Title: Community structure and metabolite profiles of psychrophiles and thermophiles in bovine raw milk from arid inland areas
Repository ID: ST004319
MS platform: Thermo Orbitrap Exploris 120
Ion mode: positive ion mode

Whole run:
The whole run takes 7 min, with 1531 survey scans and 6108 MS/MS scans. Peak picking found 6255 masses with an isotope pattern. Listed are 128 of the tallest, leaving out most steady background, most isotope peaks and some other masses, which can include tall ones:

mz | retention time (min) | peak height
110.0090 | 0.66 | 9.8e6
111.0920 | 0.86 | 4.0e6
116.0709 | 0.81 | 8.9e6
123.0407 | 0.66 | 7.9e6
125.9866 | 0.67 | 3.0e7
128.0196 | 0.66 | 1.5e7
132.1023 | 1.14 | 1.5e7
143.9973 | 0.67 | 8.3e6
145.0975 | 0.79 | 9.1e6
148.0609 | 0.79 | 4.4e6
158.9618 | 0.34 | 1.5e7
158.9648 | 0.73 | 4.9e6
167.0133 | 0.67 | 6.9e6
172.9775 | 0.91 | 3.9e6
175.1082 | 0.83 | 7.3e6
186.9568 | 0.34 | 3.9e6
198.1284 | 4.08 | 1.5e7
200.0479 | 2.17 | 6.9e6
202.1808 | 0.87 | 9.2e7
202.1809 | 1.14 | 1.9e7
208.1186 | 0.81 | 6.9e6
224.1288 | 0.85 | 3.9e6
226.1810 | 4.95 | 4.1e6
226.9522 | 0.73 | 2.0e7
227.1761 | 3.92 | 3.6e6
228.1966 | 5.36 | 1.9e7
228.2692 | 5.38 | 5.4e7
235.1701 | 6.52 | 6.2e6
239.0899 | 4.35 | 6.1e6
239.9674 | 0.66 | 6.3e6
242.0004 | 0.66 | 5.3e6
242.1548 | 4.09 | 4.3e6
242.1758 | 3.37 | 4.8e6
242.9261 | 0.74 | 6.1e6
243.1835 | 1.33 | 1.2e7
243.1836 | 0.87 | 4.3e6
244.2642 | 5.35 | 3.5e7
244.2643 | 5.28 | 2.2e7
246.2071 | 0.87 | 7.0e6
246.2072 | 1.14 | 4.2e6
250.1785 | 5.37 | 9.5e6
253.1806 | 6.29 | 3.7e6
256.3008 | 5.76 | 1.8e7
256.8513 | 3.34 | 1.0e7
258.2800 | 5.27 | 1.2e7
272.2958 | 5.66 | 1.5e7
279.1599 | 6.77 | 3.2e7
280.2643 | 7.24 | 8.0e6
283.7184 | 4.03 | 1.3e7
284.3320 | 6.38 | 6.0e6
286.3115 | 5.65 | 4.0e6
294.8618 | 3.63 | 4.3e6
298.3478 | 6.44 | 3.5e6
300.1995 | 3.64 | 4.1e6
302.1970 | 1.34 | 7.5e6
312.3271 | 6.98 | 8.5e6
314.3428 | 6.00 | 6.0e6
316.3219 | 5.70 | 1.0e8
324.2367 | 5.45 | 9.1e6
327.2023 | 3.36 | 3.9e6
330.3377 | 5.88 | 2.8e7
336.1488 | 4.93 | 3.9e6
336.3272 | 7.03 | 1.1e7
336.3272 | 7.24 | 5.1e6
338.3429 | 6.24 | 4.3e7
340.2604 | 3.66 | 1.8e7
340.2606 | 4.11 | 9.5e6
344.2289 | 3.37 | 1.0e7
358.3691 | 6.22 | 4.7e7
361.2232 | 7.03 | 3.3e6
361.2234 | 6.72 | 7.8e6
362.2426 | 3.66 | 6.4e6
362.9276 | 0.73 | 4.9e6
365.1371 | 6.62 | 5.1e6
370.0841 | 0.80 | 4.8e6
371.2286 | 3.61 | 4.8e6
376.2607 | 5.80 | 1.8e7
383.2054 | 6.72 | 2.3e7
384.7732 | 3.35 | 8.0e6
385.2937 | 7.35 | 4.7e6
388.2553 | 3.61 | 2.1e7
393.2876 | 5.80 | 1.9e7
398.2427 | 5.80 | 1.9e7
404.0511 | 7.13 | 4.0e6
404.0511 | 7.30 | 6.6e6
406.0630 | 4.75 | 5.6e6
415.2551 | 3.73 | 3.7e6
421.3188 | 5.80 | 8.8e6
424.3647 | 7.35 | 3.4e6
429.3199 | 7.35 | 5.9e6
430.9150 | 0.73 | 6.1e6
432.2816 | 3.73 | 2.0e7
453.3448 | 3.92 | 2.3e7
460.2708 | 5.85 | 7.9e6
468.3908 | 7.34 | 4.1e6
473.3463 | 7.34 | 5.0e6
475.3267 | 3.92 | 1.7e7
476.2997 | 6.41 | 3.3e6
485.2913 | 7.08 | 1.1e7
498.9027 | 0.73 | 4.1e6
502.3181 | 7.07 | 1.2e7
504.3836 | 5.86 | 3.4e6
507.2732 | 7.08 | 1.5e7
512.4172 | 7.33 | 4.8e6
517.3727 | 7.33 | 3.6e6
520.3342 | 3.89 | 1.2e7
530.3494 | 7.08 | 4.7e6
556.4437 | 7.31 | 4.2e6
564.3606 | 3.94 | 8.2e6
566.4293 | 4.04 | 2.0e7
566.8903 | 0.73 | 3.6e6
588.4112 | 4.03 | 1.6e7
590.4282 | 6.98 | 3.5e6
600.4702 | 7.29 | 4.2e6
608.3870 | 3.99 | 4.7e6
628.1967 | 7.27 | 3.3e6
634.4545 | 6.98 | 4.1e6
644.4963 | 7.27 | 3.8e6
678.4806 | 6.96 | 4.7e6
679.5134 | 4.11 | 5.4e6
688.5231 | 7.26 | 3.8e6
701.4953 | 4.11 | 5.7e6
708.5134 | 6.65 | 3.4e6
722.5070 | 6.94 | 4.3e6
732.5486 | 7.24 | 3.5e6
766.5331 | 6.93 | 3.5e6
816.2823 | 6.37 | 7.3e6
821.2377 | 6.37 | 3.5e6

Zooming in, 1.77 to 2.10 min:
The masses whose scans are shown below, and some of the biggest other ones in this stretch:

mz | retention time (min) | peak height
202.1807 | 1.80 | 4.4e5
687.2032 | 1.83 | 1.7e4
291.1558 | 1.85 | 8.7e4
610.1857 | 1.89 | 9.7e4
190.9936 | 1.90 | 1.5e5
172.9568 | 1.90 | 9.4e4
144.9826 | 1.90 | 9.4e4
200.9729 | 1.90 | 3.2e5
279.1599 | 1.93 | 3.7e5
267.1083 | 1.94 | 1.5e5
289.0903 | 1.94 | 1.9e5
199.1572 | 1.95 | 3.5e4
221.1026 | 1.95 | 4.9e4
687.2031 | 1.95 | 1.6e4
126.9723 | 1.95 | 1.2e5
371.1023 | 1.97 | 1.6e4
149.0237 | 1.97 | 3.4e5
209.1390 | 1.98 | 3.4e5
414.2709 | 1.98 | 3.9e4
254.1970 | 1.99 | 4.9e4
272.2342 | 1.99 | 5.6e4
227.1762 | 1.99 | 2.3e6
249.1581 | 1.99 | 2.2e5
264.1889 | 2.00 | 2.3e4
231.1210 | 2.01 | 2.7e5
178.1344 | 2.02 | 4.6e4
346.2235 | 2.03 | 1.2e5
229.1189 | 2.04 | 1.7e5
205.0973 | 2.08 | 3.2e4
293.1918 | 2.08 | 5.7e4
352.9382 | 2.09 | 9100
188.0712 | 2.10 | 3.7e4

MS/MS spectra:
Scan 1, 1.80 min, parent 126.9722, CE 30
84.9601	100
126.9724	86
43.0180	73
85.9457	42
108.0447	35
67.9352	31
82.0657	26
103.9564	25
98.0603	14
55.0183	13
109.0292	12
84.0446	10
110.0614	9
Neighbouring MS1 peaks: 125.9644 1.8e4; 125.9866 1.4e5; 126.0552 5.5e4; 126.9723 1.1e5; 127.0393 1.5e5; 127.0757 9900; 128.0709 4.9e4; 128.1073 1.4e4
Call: Reads as inorganic or metal-containing ion. Estimated probability 0.80. The spectrum may be mixed.

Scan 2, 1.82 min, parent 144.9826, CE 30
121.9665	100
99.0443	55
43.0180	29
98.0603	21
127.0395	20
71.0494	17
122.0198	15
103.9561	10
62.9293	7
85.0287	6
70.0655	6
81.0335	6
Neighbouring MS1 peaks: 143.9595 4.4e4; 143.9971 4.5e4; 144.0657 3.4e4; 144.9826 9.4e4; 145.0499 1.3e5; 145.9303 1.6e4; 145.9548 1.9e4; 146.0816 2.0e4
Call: Reads as inorganic or metal-containing ion. This scan alone may not settle the call. Estimated probability 0.78. The spectrum may be mixed.

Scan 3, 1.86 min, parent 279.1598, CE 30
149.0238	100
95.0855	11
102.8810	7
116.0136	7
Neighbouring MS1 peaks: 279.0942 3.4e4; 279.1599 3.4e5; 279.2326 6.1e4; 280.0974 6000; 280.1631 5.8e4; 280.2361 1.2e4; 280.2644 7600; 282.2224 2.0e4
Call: C16H23O4+; most likely C16H22O4 as [M+H]+. No structure assigned. Estimated probability 0.86. Class: Benzene and substituted derivatives.
Peak assignments: m/z 95.0855 C7H11+; m/z 149.0238 C8H5O3+

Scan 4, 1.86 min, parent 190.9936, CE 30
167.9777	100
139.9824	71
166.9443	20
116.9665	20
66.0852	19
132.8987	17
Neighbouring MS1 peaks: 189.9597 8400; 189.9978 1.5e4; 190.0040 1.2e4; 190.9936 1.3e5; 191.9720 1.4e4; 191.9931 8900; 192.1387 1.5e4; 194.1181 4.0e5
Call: Reads as inorganic or metal-containing ion. Estimated probability 0.80.

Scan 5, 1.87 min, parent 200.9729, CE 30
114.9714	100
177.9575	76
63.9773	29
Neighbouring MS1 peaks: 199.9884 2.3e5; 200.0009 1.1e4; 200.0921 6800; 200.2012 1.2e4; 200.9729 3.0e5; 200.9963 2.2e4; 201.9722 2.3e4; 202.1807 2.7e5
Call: Reads as inorganic or metal-containing ion. This scan alone may not settle the call. Estimated probability 0.78.

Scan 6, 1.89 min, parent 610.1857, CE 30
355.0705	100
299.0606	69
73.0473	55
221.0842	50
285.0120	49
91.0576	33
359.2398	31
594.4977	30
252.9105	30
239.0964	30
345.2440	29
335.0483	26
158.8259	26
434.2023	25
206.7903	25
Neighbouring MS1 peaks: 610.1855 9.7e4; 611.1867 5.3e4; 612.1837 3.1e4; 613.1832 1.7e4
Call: Reads as siloxane background ion. This scan alone may not settle the call. Estimated probability 0.93.

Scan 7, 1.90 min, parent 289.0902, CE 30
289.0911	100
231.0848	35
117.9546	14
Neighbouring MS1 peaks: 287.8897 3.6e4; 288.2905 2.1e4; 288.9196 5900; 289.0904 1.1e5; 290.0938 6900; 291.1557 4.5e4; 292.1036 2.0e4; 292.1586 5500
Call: Tentative composition C10H18NaO8+. This ion alone may not settle the call. Estimated probability 0.70.
Peak assignments: m/z 231.0848 C8H16NaO6+ (C2H2O2 lost); m/z 289.0911 C10H18NaO8+ precursor

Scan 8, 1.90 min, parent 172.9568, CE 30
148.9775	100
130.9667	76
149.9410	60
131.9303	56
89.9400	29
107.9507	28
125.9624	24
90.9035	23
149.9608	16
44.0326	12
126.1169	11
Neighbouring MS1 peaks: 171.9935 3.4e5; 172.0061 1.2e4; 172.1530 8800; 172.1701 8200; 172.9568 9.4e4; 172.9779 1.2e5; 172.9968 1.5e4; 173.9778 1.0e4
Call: Reads as inorganic or metal-containing ion. Estimated probability 0.80. The spectrum may be mixed.

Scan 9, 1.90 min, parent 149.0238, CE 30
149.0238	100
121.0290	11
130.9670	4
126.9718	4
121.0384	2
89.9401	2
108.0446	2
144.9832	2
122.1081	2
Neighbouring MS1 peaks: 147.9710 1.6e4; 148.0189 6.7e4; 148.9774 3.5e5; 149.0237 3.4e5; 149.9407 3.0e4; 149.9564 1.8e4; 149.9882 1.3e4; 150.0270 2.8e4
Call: Tentative composition C8H5O3+. May be an in-source fragment. The spectrum may be mixed.

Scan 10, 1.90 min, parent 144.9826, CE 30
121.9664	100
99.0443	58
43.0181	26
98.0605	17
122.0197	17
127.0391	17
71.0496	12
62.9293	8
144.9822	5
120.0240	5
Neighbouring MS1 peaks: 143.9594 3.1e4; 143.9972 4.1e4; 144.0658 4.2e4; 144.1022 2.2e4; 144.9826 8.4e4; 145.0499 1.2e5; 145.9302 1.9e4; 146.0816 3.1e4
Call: Reads as inorganic or metal-containing ion. This scan alone may not settle the call. Estimated probability 0.78. The spectrum may be mixed.

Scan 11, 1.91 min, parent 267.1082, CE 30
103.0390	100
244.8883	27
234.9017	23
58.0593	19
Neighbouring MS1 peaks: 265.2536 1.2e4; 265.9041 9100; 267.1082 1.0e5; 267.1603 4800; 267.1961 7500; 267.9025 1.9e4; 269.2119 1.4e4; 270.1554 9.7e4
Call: Tentative composition C10H19O8+. Estimated probability 0.71.
Peak assignments: m/z 103.0390 C4H7O3+

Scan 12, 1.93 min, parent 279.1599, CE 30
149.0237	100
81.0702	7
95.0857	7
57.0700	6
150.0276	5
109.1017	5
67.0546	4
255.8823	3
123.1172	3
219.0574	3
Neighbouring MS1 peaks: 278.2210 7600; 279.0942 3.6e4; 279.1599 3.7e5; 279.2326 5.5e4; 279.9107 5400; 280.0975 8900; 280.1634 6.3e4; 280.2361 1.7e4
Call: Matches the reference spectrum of Dibutyl phthalate. Formula C16H22O4, ion [M+H]+, structure CCCCOC(=O)c1ccccc1C(=O)OCCCC. Ambiguous: Diisobutyl phthalate (CC(C)COC(=O)c1ccccc1C(=O)OCC(C)C) fits too. Belongs to Benzenoids > Benzene and substituted derivatives.
Peak assignments: m/z 57.0700 C4H9+; m/z 67.0546 C5H7+; m/z 81.0702 C6H9+; m/z 95.0857 C7H11+; m/z 109.1017 C8H13+; m/z 123.1172 C9H15+; m/z 149.0237 C8H5O3+

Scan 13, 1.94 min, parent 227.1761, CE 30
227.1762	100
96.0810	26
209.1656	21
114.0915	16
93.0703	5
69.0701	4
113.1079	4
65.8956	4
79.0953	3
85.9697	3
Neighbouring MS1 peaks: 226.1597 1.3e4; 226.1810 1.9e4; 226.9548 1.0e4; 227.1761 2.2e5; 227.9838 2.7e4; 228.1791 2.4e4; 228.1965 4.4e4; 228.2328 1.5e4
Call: Ion formula C12H23N2O2+; adduct and structure open. Estimated probability 0.99.
Peak assignments: m/z 69.0701 C5H9+; m/z 93.0703 C7H9+; m/z 96.0810 C6H10N+; m/z 113.1079 C6H13N2+; m/z 114.0915 C6H12NO+; m/z 209.1656 C12H21N2O+ (H2O lost); m/z 227.1762 C12H23N2O2+ precursor

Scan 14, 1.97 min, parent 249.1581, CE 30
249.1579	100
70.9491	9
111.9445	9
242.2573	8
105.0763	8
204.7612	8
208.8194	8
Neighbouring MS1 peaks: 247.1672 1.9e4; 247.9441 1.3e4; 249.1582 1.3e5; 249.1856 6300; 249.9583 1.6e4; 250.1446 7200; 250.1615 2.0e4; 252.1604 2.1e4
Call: Ion formula C12H22N2NaO2+; adduct and structure open. This ion alone may not settle the call.

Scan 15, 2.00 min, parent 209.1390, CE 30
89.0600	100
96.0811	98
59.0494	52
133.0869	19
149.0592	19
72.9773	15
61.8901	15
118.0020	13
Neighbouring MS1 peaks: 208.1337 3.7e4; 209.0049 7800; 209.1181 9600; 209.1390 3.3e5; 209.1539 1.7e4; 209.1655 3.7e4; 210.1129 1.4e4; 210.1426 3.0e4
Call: [M+H]+ of C9H20O5; best candidate, uncertain: COCCOCCOCCOCCO. Estimated probability 0.56. Class: Organooxygen compounds.
Peak assignments: m/z 59.0494 C3H7O+; m/z 89.0600 C4H9O2+; m/z 133.0869 C6H13O3+ (C3H8O2 lost)
Structure candidates for C9H20O5 [M+H]+, most likely first: 0.56 COCCOCCOCCOCCO; 0.07 1-methoxy-2-[2-(2-methoxyethoxymethoxy)ethoxy]ethane, COCCOCCOCOCCOC; 0.03 3-[2-[2-(2-hydroxyethoxy)ethoxy]ethoxy]propan-1-ol, OCCCOCCOCCOCCO (in silico); 0.34 something else

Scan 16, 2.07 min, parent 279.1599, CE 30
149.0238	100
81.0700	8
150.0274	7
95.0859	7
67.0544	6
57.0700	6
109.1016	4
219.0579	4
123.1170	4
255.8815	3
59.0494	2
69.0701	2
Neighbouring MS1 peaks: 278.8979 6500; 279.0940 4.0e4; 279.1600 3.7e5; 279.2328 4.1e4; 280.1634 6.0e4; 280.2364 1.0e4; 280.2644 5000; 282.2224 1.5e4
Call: Putatively Dibutyl phthalate (C16H22O4, [M+H]+): c1cccc(C(=O)OCCCC)c1C(=O)OCCCC Could also be Diisobutyl phthalate (CC(C)COC(=O)c1ccccc1C(=O)OCC(C)C). Compound class: Benzenoids > Benzene and substituted derivatives.
Peak assignments: m/z 57.0700 C4H9+; m/z 67.0544 C5H7+; m/z 69.0701 C5H9+; m/z 81.0700 C6H9+; m/z 95.0859 C7H11+; m/z 109.1016 C8H13+; m/z 123.1170 C9H15+; m/z 149.0238 C8H5O3+

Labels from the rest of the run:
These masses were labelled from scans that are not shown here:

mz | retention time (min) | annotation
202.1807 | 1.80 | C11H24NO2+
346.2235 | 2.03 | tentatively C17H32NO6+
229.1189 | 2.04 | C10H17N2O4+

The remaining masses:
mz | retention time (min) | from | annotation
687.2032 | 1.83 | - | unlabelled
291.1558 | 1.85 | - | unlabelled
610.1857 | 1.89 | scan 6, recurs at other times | probably a siloxane background ion (perhaps background, or a peak's tail)
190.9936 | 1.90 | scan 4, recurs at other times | probably an inorganic or metal-containing ion (perhaps background, or a peak's tail)
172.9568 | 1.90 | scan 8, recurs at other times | probably an inorganic or metal-containing ion (perhaps background, or a peak's tail)
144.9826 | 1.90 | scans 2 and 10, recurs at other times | probably an inorganic or metal-containing ion (perhaps background, or a peak's tail)
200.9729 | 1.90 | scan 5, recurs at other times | probably an inorganic or metal-containing ion (perhaps background, or a peak's tail)
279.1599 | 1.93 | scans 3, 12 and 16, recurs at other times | putatively Dibutyl phthalate or an isomer, C16H22O4 [M+H]+, usually a lab contaminant (perhaps background, or a peak's tail)
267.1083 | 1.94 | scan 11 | tentatively C10H19O8+
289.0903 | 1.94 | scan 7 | tentatively C10H18NaO8+
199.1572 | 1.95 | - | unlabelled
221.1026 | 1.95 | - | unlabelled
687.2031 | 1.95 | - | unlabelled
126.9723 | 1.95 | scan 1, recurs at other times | probably an inorganic or metal-containing ion (perhaps background, or a peak's tail)
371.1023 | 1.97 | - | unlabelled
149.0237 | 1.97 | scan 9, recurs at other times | tentatively C8H5O3+ (the spectrum may be mixed) (perhaps background, or a peak's tail)
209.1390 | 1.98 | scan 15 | tentatively COCCOCCOCCOCCO, C9H20O5 [M+H]+, usually a lab contaminant
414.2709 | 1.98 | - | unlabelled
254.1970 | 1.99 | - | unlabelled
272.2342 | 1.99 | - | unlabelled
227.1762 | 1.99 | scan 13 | C12H23N2O2+
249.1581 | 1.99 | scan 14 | probably C12H22N2NaO2+
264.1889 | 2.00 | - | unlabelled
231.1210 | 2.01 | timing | probably [M+Na]+ of the molecule that gives 209.1390 (tentatively COCCOCCOCCOCCO), usually a lab contaminant
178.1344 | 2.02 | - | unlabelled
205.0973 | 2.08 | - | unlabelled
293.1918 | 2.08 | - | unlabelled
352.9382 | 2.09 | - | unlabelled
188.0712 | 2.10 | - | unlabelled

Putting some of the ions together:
- At 1.98 min, 2 masses probably come from one molecule, tentatively COCCOCCOCCOCCO (C9H20O5), usually a lab contaminant: 209.1390 [M+H]+ and 231.1210 [M+Na]+.